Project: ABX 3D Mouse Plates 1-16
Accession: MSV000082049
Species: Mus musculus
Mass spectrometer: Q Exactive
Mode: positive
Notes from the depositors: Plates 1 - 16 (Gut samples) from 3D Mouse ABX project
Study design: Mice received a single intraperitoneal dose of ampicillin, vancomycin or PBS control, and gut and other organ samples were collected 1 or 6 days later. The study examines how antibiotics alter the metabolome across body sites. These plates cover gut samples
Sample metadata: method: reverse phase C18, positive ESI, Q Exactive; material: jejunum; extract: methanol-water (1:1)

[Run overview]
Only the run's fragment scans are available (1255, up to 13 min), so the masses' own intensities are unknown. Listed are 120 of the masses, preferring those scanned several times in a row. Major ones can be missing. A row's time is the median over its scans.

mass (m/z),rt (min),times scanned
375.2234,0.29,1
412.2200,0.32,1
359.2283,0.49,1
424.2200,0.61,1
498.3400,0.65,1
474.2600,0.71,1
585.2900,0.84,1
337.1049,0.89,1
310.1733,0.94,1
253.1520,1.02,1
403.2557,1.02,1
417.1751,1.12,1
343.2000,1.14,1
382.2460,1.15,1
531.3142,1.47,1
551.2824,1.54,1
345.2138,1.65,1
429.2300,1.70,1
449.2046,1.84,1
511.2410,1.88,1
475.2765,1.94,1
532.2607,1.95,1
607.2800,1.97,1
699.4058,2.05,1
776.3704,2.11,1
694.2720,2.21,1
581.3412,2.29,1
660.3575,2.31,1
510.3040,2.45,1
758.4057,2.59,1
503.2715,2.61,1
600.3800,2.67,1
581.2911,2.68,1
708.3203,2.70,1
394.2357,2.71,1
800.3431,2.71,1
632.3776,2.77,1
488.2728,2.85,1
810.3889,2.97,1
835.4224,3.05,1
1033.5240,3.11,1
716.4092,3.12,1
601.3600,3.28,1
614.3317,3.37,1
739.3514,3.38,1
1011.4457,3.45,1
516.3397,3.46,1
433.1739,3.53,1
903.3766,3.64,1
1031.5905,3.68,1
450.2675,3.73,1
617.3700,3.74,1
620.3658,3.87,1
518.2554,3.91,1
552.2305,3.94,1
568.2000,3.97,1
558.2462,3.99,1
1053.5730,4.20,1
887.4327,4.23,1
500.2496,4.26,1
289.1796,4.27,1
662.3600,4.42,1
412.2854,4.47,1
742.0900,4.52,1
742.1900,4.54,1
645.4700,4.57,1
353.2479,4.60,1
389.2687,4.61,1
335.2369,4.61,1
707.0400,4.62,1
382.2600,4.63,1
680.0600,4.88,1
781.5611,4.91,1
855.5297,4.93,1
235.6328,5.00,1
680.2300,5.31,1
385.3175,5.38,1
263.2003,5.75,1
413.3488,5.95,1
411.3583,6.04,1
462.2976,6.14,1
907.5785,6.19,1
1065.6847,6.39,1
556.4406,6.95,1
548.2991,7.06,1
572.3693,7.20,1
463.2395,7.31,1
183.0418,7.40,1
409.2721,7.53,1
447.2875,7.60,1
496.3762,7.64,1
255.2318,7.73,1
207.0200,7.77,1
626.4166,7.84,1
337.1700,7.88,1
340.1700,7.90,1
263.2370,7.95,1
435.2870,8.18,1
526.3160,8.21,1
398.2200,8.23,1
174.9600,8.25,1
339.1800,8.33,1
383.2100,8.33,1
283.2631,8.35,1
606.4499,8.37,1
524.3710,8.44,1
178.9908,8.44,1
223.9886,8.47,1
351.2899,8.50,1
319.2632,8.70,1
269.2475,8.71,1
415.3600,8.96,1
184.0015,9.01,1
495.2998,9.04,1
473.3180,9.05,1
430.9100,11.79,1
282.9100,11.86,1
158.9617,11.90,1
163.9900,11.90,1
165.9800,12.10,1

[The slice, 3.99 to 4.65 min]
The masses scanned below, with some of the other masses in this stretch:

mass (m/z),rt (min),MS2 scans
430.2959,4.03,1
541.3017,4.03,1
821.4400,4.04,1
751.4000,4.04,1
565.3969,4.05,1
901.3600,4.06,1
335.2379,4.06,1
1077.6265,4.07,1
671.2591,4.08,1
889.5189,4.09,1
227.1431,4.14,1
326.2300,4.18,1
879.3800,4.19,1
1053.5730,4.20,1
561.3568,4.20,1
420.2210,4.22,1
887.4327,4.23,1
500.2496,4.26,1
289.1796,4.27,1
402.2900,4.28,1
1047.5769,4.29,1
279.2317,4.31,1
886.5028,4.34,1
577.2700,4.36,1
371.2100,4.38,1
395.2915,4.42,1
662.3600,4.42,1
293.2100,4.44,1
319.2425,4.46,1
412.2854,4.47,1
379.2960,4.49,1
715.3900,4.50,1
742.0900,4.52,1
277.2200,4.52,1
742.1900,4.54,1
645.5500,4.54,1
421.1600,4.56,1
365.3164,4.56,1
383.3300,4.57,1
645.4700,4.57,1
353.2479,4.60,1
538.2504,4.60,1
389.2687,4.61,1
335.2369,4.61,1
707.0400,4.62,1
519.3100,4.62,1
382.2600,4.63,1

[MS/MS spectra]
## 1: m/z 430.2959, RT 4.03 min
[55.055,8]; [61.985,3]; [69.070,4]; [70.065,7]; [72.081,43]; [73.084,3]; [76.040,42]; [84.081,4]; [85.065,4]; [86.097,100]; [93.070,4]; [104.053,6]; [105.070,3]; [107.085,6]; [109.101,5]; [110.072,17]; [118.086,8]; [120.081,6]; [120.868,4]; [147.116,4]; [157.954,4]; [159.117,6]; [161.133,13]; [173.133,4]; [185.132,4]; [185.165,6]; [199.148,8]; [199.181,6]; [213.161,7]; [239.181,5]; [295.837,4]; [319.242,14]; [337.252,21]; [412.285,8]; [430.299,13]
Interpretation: Ion formula probably C26H40NO4+. Class: Steroids and steroid derivatives. A better scan would help confirm this.
Assigned peaks:
  430.299 = C26H40NO4+ (precursor)
  412.285 = C26H38NO3+
  337.252 = C24H33O+
  319.242 = C24H31+
  199.148 = C15H19+
  185.132 = C14H17+
  161.133 = C12H17+
  159.117 = C12H15+
  120.081 = C8H10N+
  118.086 = C5H12NO2+
  109.101 = C8H13+
  107.085 = C8H11+
  86.097 = C5H12N+
  85.065 = C5H9O+
  76.040 = C2H6NO2+
  72.081 = C4H10N+
  70.065 = C4H8N+
  55.055 = C4H7+

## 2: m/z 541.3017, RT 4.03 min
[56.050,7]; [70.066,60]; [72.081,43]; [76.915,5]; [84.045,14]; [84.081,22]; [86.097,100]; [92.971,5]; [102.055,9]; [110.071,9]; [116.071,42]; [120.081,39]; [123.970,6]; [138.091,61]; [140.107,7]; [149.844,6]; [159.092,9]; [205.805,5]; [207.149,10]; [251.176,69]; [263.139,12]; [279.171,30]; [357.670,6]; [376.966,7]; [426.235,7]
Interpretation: Ion formula probably C29H41N4O6+. A better scan would help confirm this.
Assigned peaks:
  279.171 = C15H23N2O3+
  263.139 = C14H19N2O3+
  251.176 = C14H23N2O2+
  207.149 = C12H19N2O+
  159.092 = C10H11N2+
  140.107 = C8H14NO+
  138.091 = C8H12NO+
  120.081 = C8H10N+
  116.071 = C5H10NO2+
  110.071 = C5H8N3+
  102.055 = C4H8NO2+
  86.097 = C5H12N+
  84.081 = C5H10N+
  84.045 = C4H6NO+
  72.081 = C4H10N+
  70.066 = C4H8N+
  56.050 = C3H6N+

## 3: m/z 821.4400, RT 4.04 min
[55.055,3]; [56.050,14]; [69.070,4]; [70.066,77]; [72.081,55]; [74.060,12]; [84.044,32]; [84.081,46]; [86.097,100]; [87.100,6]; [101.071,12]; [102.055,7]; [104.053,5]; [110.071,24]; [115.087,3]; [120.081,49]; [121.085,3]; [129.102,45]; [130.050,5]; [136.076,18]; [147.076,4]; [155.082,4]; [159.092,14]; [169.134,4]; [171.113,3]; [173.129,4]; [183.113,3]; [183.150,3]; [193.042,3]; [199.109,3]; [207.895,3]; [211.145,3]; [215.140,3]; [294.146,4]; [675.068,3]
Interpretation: By mass alone: 159.092 C10H11N2+, 136.076 C8H10NO+, 130.050 C5H8NO3+, 120.081 C8H10N+, 110.071 C5H8N3+, 102.055 C4H8NO2+, 101.071 C4H9N2O+, 86.097 C5H12N+, 84.081 C5H10N+, 84.044 C4H6NO+, 74.060 C3H8NO+, 72.081 C4H10N+, 70.066 C4H8N+, 56.050 C3H6N+. Often a marker: 136.076 (tyrosine immonium), 120.081 (phenylalanine immonium), 110.071 (histidine immonium); isomers are possible.

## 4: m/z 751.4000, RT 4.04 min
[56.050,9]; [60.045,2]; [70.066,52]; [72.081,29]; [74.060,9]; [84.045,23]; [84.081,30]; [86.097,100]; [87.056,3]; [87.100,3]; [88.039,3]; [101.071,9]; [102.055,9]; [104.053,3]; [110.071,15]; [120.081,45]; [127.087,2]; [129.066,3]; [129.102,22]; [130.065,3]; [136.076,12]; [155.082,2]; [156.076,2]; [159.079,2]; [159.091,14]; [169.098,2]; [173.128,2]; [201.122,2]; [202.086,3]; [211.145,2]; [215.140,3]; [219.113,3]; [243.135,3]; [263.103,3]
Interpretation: Ion formula probably C37H56N6NaO9+. Another ion of the same compound would help confirm this.
Assigned peaks:
  159.091 = C10H11N2+
  136.076 = C8H10NO+
  120.081 = C8H10N+
  110.071 = C5H8N3+
  102.055 = C4H8NO2+
  101.071 = C4H9N2O+
  86.097 = C5H12N+
  84.081 = C5H10N+
  84.045 = C4H6NO+
  74.060 = C3H8NO+
  72.081 = C4H10N+
  70.066 = C4H8N+
  56.050 = C3H6N+

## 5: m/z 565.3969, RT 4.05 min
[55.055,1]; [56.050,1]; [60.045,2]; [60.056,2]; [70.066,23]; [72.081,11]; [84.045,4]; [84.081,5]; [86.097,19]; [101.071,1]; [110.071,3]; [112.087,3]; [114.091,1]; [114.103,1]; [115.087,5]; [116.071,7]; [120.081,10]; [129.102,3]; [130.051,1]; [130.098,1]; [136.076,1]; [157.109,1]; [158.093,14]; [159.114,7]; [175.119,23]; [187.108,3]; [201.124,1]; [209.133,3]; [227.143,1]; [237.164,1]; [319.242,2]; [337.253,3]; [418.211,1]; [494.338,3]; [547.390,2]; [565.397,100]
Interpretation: [M+H]+ of C30H52N4O6; a weak lead is Arg-CA, CC(CCC(=O)NC(CCCNC(=N)N)C(=O)O)C1CCC2C3C(O)CC4CC(O)CCC4(C)C3CC(O)C12C or something close to it. Class: Steroids and steroid derivatives.
Assigned peaks:
  565.397 = C30H53N4O6+ (precursor)
  494.338 = C30H44N3O3+
  237.164 = C18H21+
  227.143 = C16H19O+
  209.133 = C16H17+
  201.124 = C9H17N2O3+
  187.108 = C8H15N2O3+
  175.119 = C6H15N4O2+
  159.114 = C7H15N2O2+
  158.093 = C6H12N3O2+
  157.109 = C6H13N4O+
  136.076 = C8H10NO+
  130.098 = C5H12N3O+
  130.051 = C5H8NO3+
  120.081 = C8H10N+
  116.071 = C5H10NO2+
  115.087 = C5H11N2O+
  114.103 = C5H12N3+
  114.091 = C6H12NO+
  112.087 = C5H10N3+
  110.071 = C5H8N3+
  101.071 = C4H9N2O+
  86.097 = C5H12N+
  84.081 = C5H10N+
  84.045 = C4H6NO+
  72.081 = C4H10N+
  70.066 = C4H8N+
  60.045 = C2H6NO+
  56.050 = C3H6N+
  55.055 = C4H7+

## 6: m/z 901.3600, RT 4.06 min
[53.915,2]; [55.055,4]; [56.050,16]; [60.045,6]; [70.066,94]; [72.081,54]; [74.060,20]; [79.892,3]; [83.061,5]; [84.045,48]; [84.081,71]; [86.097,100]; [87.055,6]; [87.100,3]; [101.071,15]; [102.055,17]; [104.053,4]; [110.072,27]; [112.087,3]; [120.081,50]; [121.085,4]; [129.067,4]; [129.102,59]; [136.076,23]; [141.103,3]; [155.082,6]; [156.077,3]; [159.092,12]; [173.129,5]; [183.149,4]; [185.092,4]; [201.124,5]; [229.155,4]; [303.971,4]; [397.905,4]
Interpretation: By mass alone: 159.092 C10H11N2+, 155.082 C7H11N2O2+, 136.076 C8H10NO+, 120.081 C8H10N+, 110.072 C5H8N3+, 102.055 C4H8NO2+, 101.071 C4H9N2O+, 87.055 C3H7N2O+, 86.097 C5H12N+, 84.081 C5H10N+, 84.045 C4H6NO+, 83.061 C4H7N2+, 74.060 C3H8NO+, 72.081 C4H10N+, 70.066 C4H8N+, 60.045 C2H6NO+, 56.050 C3H6N+. Often a marker: 136.076 (tyrosine immonium), 120.081 (phenylalanine immonium), 110.072 (histidine immonium); isomers are possible.

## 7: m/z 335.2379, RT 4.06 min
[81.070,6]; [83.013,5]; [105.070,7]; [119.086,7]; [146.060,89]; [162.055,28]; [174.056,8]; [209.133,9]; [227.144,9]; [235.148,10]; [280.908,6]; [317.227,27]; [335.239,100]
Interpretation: Ion formula probably C24H31O+. A better scan would help confirm this.

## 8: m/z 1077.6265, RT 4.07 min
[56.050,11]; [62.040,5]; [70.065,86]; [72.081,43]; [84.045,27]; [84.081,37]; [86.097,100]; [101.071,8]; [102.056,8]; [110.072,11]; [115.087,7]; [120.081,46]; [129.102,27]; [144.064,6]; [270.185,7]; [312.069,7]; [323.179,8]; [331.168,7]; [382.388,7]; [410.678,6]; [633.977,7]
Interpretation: By mass alone: 120.081 C8H10N+, 115.087 C5H11N2O+, 110.072 C5H8N3+, 102.056 C4H8NO2+, 101.071 C4H9N2O+, 86.097 C5H12N+, 84.081 C5H10N+, 84.045 C4H6NO+, 72.081 C4H10N+, 70.065 C4H8N+, 56.050 C3H6N+. Often a marker: 120.081 (phenylalanine immonium), 86.097 (leucine or isoleucine immonium), 84.081 (lysine or pipecolate immonium); isomers are possible.

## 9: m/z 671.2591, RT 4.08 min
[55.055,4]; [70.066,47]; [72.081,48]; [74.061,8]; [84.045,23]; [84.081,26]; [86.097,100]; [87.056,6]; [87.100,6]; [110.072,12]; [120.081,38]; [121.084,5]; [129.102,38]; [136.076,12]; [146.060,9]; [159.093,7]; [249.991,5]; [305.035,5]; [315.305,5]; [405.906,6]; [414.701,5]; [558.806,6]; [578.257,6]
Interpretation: Ion formula probably C35H40N2NaO10+. Another ion of the same compound would help confirm this.
Assigned peaks:
  146.060 = C9H8NO+
  136.076 = C8H10NO+
  120.081 = C8H10N+
  87.056 = C3H7N2O+
  86.097 = C5H12N+
  84.081 = C5H10N+
  84.045 = C4H6NO+
  74.061 = C3H8NO+
  72.081 = C4H10N+
  70.066 = C4H8N+

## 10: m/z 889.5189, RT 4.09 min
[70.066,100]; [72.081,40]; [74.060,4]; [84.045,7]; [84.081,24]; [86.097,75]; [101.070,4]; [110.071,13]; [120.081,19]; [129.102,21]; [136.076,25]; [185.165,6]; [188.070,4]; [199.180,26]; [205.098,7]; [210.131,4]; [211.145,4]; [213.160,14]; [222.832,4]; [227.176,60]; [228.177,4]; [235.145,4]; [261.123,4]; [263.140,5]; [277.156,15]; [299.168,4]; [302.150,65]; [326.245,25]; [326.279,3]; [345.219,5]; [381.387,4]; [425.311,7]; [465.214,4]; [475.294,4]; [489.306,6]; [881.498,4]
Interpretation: [M+H]+ of C47H68N8O9; a weak lead is CC(C)CC(N)C(=O)NC(CC(C)C)C(=O)NC(C(=O)NC(C(=O)NC(Cc1ccc(O)cc1)C(=O)N1CCCC1C(=O)NC(Cc1c[nH]c2ccccc12)C(=O)O)C(C)C)C(C)C or something close to it.
Assigned peaks:
  425.311 = C21H45O8+
  326.245 = C17H32N3O3+
  302.150 = C16H20N3O3+
  277.156 = C15H21N2O3+
  263.140 = C14H19N2O3+
  227.176 = C12H23N2O2+
  213.160 = C11H21N2O2+
  205.098 = C11H13N2O2+
  199.180 = C11H23N2O+
  185.165 = C10H21N2O+
  136.076 = C8H10NO+
  120.081 = C8H10N+
  110.071 = C5H8N3+
  86.097 = C5H12N+
  84.081 = C5H10N+
  84.045 = C4H6NO+
  72.081 = C4H10N+
  70.066 = C4H8N+

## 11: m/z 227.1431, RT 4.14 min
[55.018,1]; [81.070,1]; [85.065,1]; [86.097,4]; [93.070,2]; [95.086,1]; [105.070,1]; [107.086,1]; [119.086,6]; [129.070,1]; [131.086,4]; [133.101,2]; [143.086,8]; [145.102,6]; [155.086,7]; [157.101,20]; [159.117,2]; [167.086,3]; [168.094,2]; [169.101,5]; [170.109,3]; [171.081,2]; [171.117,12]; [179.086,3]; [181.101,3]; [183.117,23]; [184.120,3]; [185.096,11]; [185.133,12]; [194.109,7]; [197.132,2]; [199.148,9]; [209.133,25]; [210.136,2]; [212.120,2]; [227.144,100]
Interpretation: Mass differences fit H2O to 209.133, CO to 199.148, C2H2O to 185.133, C3H6 to 185.096. By mass alone: 171.117 C13H15+, 169.101 C13H13+, 159.117 C12H15+, 157.101 C12H13+, 155.086 C12H11+, 145.102 C11H13+, 143.086 C11H11+, 133.101 C10H13+, 131.086 C10H11+, 119.086 C9H11+, 93.070 C7H9+.

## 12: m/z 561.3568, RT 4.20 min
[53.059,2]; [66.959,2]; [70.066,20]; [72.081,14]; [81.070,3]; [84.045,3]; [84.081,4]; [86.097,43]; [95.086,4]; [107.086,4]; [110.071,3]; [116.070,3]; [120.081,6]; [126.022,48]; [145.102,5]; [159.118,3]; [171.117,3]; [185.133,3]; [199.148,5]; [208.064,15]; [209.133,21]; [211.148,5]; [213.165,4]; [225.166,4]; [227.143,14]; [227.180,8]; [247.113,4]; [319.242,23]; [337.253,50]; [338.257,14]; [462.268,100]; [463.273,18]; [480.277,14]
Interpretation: Likely formula C28H49NO7S ([M+NH4]+, ion C28H53N2O7S+). Class: Steroids and steroid derivatives.
Assigned peaks:
  480.277 = C26H42NO5S+
  462.268 = C26H40NO4S+
  337.253 = C16H37N2O3S+
  319.242 = C16H35N2O2S+
  247.113 = C18H15O+
  227.180 = C17H23+
  227.143 = C16H19O+
  211.148 = C16H19+
  208.064 = C7H14NO4S+
  199.148 = C15H19+
  145.102 = C11H13+
  126.022 = C2H8NO3S+
  120.081 = C8H10N+
  107.086 = C8H11+
  86.097 = C5H12N+
  72.081 = C4H10N+
  70.066 = C4H8N+

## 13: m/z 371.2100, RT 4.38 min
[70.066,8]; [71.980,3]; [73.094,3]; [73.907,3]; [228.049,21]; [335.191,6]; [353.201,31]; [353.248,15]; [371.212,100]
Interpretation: Mass differences fit H2O to 353.201. By mass alone: 70.066 C4H8N+. Often a marker: 70.066 (proline immonium); isomers are possible.

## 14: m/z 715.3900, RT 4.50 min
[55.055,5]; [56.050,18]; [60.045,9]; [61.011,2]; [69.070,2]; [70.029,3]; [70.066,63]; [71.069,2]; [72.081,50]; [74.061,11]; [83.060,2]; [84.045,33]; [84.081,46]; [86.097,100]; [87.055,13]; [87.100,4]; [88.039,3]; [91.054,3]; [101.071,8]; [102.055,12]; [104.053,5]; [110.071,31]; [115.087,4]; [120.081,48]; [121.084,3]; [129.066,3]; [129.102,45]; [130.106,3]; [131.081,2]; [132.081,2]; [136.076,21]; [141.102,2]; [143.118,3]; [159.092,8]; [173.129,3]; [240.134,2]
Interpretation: By mass alone: 159.092 C10H11N2+, 136.076 C8H10NO+, 120.081 C8H10N+, 110.071 C5H8N3+, 102.055 C4H8NO2+, 101.071 C4H9N2O+, 87.055 C3H7N2O+, 86.097 C5H12N+, 84.081 C5H10N+, 84.045 C4H6NO+, 74.061 C3H8NO+, 72.081 C4H10N+, 70.066 C4H8N+, 60.045 C2H6NO+, 56.050 C3H6N+, 55.055 C4H7+. Often a marker: 136.076 (tyrosine immonium), 120.081 (phenylalanine immonium), 110.071 (histidine immonium); isomers are possible.

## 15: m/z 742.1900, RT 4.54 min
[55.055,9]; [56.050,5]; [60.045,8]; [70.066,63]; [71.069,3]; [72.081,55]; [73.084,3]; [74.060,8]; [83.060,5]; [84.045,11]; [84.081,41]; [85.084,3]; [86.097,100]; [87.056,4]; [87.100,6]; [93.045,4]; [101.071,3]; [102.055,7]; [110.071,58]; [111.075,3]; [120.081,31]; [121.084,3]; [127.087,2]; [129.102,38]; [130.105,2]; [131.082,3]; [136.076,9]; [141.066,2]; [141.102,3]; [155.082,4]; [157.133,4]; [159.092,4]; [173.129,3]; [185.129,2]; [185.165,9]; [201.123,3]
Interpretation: Tentative formulas, best first: C25H36N5O21+, score 0.09. By mass alone: 136.076 C8H10NO+, 120.081 C8H10N+, 110.071 C5H8N3+, 102.055 C4H8NO2+, 86.097 C5H12N+, 84.081 C5H10N+, 84.045 C4H6NO+, 74.060 C3H8NO+, 72.081 C4H10N+, 70.066 C4H8N+, 60.045 C2H6NO+, 55.055 C4H7+. Often a marker: 120.081 (phenylalanine immonium), 110.071 (histidine immonium), 86.097 (leucine or isoleucine immonium); isomers are possible.

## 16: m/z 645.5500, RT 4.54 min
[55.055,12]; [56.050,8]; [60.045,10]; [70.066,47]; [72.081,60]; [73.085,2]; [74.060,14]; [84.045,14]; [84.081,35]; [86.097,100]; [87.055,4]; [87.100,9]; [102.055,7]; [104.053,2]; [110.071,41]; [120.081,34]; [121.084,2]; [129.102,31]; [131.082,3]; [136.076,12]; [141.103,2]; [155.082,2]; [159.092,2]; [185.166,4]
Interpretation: By mass alone: 136.076 C8H10NO+, 120.081 C8H10N+, 110.071 C5H8N3+, 102.055 C4H8NO2+, 86.097 C5H12N+, 84.081 C5H10N+, 84.045 C4H6NO+, 74.060 C3H8NO+, 72.081 C4H10N+, 70.066 C4H8N+, 60.045 C2H6NO+, 56.050 C3H6N+, 55.055 C4H7+. Often a marker: 120.081 (phenylalanine immonium), 110.071 (histidine immonium), 86.097 (leucine or isoleucine immonium); isomers are possible.

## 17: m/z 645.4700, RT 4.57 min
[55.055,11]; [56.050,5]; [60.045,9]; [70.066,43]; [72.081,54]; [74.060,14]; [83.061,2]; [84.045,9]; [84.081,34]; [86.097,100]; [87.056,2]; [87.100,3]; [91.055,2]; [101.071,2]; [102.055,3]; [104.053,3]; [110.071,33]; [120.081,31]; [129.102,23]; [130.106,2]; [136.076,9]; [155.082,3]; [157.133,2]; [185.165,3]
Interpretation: Tentative formulas, best first: C35H61N6O5+, score 0.23. By mass alone: 136.076 C8H10NO+, 120.081 C8H10N+, 110.071 C5H8N3+, 86.097 C5H12N+, 84.081 C5H10N+, 84.045 C4H6NO+, 74.060 C3H8NO+, 72.081 C4H10N+, 70.066 C4H8N+, 60.045 C2H6NO+, 56.050 C3H6N+, 55.055 C4H7+. Often a marker: 120.081 (phenylalanine immonium), 110.071 (histidine immonium), 86.097 (leucine or isoleucine immonium); isomers are possible.

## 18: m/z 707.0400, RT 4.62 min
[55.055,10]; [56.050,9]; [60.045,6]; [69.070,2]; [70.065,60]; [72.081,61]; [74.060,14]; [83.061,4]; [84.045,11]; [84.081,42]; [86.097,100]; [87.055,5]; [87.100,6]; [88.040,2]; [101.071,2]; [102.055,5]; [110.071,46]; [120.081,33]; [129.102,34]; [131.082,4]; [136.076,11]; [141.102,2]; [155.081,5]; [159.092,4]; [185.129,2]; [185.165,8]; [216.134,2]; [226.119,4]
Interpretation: By mass alone: 155.081 C7H11N2O2+, 136.076 C8H10NO+, 120.081 C8H10N+, 110.071 C5H8N3+, 102.055 C4H8NO2+, 86.097 C5H12N+, 84.081 C5H10N+, 84.045 C4H6NO+, 74.060 C3H8NO+, 72.081 C4H10N+, 70.065 C4H8N+, 60.045 C2H6NO+, 56.050 C3H6N+, 55.055 C4H7+. Often a marker: 120.081 (phenylalanine immonium), 110.071 (histidine immonium), 86.097 (leucine or isoleucine immonium); isomers are possible.

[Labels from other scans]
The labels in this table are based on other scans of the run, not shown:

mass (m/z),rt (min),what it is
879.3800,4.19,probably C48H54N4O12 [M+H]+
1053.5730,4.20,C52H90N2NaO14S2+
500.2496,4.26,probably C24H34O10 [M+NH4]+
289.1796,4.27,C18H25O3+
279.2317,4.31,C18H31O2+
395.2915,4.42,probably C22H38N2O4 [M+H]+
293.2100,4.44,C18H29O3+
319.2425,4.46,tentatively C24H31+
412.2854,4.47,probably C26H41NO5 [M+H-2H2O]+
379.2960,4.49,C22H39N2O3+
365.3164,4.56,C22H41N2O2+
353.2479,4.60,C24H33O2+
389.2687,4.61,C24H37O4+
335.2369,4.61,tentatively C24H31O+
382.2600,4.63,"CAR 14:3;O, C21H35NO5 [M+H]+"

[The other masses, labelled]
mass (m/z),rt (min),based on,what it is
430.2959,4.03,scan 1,tentatively C26H40NO4+
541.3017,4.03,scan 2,tentatively C29H41N4O6+
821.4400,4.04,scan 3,unlabelled
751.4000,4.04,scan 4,tentatively C37H56N6NaO9+
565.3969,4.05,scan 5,"tentatively Arg-CA or an isomer, C30H52N4O6 [M+H]+"
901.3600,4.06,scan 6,unlabelled
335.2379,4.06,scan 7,tentatively C24H31O+
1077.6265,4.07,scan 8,unlabelled
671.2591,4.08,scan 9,tentatively C35H40N2NaO10+
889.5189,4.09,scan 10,"tentatively CC(C)CC(N)C(=O)NC(CC(C)C)C(=O)NC(C(=O)NC(C(=O)NC(Cc1ccc(O)cc1)C(=O)N1CCCC1C(=O)NC(Cc1c[nH]c2ccccc12)C(=O)O)C(C)C)C(C)C or an isomer, C47H68N8O9 [M+H]+"
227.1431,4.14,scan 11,unlabelled
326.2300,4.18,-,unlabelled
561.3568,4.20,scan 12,probably C28H49NO7S [M+NH4]+
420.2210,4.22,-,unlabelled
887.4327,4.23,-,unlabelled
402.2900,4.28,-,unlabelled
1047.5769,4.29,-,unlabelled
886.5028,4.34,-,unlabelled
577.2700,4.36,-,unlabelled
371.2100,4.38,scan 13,unlabelled
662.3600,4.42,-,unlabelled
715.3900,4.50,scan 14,unlabelled
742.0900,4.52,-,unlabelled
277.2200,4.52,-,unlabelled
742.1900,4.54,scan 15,unlabelled
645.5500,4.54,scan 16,unlabelled
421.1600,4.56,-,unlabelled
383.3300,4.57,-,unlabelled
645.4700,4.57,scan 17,unlabelled
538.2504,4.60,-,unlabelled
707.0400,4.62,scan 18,unlabelled
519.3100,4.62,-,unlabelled